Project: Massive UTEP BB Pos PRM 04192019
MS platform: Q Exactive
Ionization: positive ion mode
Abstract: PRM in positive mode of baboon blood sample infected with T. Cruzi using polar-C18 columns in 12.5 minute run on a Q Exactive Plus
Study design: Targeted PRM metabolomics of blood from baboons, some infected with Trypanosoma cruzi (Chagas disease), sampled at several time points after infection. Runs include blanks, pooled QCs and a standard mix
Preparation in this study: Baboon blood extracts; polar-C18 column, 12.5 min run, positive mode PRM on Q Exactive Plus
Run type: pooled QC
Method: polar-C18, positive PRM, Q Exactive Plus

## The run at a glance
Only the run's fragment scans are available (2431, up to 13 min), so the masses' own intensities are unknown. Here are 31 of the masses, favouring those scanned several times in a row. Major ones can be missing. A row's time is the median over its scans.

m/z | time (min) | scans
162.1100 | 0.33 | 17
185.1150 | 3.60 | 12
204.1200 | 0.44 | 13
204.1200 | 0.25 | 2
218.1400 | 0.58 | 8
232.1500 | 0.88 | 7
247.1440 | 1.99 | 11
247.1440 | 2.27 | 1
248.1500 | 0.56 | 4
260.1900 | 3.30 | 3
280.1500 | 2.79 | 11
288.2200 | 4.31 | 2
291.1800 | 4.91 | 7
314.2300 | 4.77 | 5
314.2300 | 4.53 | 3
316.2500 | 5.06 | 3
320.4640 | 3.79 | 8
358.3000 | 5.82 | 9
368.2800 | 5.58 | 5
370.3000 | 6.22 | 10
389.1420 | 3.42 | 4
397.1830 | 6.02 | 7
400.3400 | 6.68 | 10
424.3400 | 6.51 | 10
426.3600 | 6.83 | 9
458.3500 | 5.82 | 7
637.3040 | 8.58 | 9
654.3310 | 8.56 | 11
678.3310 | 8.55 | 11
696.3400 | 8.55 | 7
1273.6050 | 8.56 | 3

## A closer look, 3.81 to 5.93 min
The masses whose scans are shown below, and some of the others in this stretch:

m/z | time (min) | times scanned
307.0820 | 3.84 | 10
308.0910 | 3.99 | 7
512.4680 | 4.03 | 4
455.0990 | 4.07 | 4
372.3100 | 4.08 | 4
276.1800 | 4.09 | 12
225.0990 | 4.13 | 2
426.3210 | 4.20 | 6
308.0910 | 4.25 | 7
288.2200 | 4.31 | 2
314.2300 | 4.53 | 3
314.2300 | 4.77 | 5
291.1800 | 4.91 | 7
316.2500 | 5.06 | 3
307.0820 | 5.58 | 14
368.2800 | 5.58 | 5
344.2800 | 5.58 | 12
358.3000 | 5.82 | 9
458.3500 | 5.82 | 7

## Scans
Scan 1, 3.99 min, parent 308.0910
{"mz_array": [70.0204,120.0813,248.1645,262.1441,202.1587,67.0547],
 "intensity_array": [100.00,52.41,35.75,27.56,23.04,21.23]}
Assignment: Small ions: 120.0813 C8H10N+, 67.0547 C5H7+.

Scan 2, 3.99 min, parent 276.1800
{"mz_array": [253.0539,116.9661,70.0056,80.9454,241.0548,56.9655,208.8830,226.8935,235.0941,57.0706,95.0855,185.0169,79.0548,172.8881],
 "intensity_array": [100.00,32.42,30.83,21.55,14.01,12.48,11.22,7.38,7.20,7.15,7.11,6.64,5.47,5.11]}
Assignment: Small ions: 79.0548 C6H7+, 57.0706 C4H9+.

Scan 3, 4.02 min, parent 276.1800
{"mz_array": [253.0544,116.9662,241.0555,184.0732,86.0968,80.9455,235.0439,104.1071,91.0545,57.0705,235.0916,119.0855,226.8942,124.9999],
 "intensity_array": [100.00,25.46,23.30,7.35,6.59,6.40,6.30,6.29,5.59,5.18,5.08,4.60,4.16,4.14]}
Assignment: Small ions: 104.1071 C5H14NO+, 91.0545 C7H7+, 86.0968 C5H12N+, 57.0705 C4H9+.

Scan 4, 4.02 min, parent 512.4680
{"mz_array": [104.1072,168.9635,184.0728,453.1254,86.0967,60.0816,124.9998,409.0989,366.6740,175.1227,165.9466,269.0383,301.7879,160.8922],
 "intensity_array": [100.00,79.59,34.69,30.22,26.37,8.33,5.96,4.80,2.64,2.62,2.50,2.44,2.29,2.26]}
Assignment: Small ions: 104.1072 C5H14NO+, 86.0967 C5H12N+, 60.0816 C3H10N+.

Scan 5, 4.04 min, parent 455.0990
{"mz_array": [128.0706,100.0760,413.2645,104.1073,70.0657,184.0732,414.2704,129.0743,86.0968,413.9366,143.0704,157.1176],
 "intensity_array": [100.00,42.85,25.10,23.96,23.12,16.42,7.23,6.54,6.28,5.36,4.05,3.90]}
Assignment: Small ions: 104.1073 C5H14NO+, 86.0968 C5H12N+, 70.0657 C4H8N+.

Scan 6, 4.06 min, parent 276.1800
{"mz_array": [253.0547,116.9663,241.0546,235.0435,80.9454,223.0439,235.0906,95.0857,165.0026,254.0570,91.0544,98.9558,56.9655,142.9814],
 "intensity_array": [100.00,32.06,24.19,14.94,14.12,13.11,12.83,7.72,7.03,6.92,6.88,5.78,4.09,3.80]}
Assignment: Best ion formula, uncertain: C13H26NO5+. The call may need more than this one scan. Some main peaks are unassigned, so the spectrum may be mixed.

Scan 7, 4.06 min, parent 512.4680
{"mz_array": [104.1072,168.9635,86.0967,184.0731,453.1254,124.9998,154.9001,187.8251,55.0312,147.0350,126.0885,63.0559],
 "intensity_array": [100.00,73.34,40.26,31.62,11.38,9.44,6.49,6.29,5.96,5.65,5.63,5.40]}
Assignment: Small ions: 104.1072 C5H14NO+, 86.0967 C5H12N+.

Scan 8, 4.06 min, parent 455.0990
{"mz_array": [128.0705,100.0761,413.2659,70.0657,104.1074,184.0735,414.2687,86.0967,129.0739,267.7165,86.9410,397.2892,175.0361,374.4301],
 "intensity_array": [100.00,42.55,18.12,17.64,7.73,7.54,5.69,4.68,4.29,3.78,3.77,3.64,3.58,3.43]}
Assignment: Small ions: 104.1074 C5H14NO+, 70.0657 C4H8N+.

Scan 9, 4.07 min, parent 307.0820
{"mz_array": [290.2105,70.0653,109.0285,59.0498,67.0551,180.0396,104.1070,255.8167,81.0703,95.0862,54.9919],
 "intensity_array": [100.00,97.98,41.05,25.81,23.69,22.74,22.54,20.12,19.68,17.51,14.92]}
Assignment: Best ion formula, uncertain: C16H11N4O3+. A better scan would help confirm this.

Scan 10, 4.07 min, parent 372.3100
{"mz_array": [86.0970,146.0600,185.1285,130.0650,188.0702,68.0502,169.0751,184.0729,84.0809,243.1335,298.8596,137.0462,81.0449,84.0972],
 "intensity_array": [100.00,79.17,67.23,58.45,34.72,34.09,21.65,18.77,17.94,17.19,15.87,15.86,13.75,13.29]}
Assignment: Best ion formula, uncertain: C21H42NO4+. A better scan would help confirm this.

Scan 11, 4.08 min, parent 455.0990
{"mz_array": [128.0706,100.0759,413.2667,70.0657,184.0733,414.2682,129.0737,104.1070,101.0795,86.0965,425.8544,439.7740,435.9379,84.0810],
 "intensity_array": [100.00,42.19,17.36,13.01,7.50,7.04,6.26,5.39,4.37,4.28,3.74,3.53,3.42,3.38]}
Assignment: Small ions: 104.1070 C5H14NO+, 70.0657 C4H8N+.

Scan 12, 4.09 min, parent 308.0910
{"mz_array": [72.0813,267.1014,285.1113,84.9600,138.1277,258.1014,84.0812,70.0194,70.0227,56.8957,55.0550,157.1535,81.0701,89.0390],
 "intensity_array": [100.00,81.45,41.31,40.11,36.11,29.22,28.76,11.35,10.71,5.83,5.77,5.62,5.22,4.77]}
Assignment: Small ions: 84.0812 C5H10N+, 81.0701 C6H9+, 72.0813 C4H10N+, 55.0550 C4H7+.

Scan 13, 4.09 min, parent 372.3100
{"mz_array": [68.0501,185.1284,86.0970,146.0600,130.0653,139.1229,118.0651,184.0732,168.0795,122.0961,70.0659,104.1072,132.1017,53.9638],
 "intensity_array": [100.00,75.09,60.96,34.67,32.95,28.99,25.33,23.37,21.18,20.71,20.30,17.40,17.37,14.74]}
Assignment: Best ion formula, uncertain: C21H42NO4+. A better scan would help confirm this. Confidence 0.82.
Annotated peaks: m/z 68.0501 C4H6N+; m/z 70.0659 C4H8N+; m/z 86.0970 C5H12N+; m/z 104.1072 C5H14NO+; m/z 118.0651 C8H8N+; m/z 122.0961 C8H12N+; m/z 130.0653 C9H8N+; m/z 132.1017 C6H14NO2+

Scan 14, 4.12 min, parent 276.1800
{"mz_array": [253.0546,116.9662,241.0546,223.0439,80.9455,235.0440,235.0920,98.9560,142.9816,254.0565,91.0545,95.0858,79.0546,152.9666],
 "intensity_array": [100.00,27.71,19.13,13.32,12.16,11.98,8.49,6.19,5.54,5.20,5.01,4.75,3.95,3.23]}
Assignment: Best ion formula, uncertain: C13H26NO5+. The call may need more than this one scan. Some main peaks are unassigned, so the spectrum may be mixed.

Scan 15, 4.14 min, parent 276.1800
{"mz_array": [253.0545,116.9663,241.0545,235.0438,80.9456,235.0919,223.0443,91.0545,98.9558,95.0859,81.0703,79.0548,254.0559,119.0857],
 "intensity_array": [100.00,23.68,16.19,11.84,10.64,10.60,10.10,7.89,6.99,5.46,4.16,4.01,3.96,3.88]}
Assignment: Small ions: 95.0859 C7H11+, 91.0545 C7H7+.

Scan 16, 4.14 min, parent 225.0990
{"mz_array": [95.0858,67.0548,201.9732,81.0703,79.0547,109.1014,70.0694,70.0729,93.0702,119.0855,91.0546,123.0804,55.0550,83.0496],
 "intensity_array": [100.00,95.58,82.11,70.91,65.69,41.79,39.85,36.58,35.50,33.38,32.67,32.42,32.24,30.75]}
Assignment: Small ions: 109.1014 C8H13+, 95.0858 C7H11+, 93.0702 C7H9+, 91.0546 C7H7+, 81.0703 C6H9+, 79.0547 C6H7+, 67.0548 C5H7+, 55.0550 C4H7+.

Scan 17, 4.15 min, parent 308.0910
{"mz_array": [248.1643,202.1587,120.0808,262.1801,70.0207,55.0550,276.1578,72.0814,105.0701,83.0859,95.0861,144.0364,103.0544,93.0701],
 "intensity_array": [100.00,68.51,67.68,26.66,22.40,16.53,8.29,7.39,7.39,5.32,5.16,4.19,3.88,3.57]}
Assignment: Small ions: 105.0701 C8H9+, 95.0861 C7H11+, 83.0859 C6H11+, 72.0814 C4H10N+, 55.0550 C4H7+.

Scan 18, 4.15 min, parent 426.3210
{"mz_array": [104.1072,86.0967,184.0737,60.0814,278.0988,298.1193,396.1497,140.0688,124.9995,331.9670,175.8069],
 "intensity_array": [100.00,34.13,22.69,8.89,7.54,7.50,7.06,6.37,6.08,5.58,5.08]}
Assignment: Small ions: 104.1072 C5H14NO+, 86.0967 C5H12N+, 60.0814 C3H10N+.

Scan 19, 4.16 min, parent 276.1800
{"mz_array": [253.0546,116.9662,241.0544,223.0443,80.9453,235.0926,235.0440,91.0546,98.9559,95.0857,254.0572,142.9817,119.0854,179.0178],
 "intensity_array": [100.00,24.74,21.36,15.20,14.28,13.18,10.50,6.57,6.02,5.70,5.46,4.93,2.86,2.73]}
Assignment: Best ion formula, uncertain: C13H26NO5+. The call may need more than this one scan. Some main peaks are unassigned, so the spectrum may be mixed.

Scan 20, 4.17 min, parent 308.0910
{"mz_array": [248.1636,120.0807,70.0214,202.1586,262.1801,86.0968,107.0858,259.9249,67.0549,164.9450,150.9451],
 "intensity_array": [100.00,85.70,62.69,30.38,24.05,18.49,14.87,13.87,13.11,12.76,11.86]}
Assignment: Small ions: 107.0858 C8H11+, 86.0968 C5H12N+, 67.0549 C5H7+.

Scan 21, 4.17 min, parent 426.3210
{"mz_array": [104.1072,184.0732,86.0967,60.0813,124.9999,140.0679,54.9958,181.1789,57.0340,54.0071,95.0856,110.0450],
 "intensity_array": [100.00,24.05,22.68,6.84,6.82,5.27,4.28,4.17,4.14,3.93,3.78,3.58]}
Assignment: Small ions: 104.1072 C5H14NO+, 86.0967 C5H12N+, 60.0813 C3H10N+.

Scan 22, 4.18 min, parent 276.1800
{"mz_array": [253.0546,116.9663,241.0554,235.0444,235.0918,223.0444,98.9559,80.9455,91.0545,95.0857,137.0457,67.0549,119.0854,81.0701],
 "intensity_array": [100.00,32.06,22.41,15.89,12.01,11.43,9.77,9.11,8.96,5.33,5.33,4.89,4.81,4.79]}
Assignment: Best ion formula, uncertain: C13H26NO5+. The call may need more than this one scan. Some main peaks are unassigned, so the spectrum may be mixed.

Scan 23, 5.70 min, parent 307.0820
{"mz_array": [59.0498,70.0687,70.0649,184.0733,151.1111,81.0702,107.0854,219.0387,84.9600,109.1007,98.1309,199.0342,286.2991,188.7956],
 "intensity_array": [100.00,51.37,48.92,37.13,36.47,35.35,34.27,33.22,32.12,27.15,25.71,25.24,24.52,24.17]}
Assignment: Small ions: 81.0702 C6H9+, 70.0649 C4H8N+, 59.0498 C3H7O+.

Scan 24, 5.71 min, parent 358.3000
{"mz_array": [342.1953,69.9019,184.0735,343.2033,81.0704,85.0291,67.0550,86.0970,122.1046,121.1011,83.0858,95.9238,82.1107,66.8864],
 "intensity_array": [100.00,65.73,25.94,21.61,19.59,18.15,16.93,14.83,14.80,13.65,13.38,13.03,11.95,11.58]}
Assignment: Small ions: 86.0970 C5H12N+, 85.0291 C4H5O2+, 83.0858 C6H11+, 81.0704 C6H9+, 67.0550 C5H7+.

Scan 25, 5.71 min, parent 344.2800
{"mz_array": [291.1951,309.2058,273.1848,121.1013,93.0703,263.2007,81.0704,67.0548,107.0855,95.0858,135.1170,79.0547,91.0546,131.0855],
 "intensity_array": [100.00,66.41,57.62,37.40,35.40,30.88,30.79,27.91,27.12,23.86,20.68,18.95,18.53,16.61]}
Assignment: Composition C19H38NO4+; not identified further. A better scan would help confirm this. Confidence 0.90.
Annotated peaks: m/z 67.0548 C5H7+; m/z 79.0547 C6H7+; m/z 81.0704 C6H9+; m/z 91.0546 C7H7+; m/z 93.0703 C7H9+; m/z 95.0858 C7H11+; m/z 107.0855 C8H11+; m/z 121.1013 C9H13+; m/z 131.0855 C10H11+; m/z 135.1170 C10H15+; m/z 263.2007 C17H27O2+

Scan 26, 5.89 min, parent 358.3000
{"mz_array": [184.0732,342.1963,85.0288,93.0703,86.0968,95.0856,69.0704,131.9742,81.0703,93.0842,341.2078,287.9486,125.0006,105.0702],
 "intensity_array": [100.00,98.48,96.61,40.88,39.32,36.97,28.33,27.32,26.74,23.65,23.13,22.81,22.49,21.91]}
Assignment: Small ions: 105.0702 C8H9+, 95.0856 C7H11+, 93.0703 C7H9+, 86.0968 C5H12N+, 85.0288 C4H5O2+, 81.0703 C6H9+, 69.0704 C5H9+.

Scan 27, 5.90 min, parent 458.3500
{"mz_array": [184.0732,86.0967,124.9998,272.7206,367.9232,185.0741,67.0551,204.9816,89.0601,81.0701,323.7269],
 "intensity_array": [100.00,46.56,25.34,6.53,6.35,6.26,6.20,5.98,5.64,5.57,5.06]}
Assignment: Small ions: 89.0601 C4H9O2+, 86.0967 C5H12N+, 81.0701 C6H9+, 67.0551 C5H7+.

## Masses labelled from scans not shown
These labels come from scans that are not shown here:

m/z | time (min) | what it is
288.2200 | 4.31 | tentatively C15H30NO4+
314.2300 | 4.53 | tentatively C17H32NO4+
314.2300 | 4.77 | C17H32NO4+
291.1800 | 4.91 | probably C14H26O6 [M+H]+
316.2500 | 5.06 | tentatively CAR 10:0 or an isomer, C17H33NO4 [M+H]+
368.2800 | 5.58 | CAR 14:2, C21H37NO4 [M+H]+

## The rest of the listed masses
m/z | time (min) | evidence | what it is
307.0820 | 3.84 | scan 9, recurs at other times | tentatively C16H11N4O3+ (perhaps background, or a peak's tail)
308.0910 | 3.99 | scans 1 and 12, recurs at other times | unknown (perhaps background, or a peak's tail)
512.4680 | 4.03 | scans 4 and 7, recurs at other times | unknown (perhaps background, or a peak's tail)
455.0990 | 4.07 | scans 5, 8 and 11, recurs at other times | unknown (perhaps background, or a peak's tail)
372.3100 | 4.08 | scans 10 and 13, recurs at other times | tentatively C21H42NO4+ (perhaps background, or a peak's tail)
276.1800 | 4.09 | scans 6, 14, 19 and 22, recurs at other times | tentatively C13H26NO5+ (the spectrum may be mixed) (perhaps background, or a peak's tail)
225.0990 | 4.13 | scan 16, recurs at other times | unknown (perhaps background, or a peak's tail)
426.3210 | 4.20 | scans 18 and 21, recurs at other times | unknown (perhaps background, or a peak's tail)
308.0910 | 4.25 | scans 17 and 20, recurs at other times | unknown (perhaps background, or a peak's tail)
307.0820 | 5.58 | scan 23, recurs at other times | unknown (perhaps background, or a peak's tail)
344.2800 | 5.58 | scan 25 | probably C19H38NO4+
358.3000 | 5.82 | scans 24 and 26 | unknown
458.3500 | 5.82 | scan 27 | unknown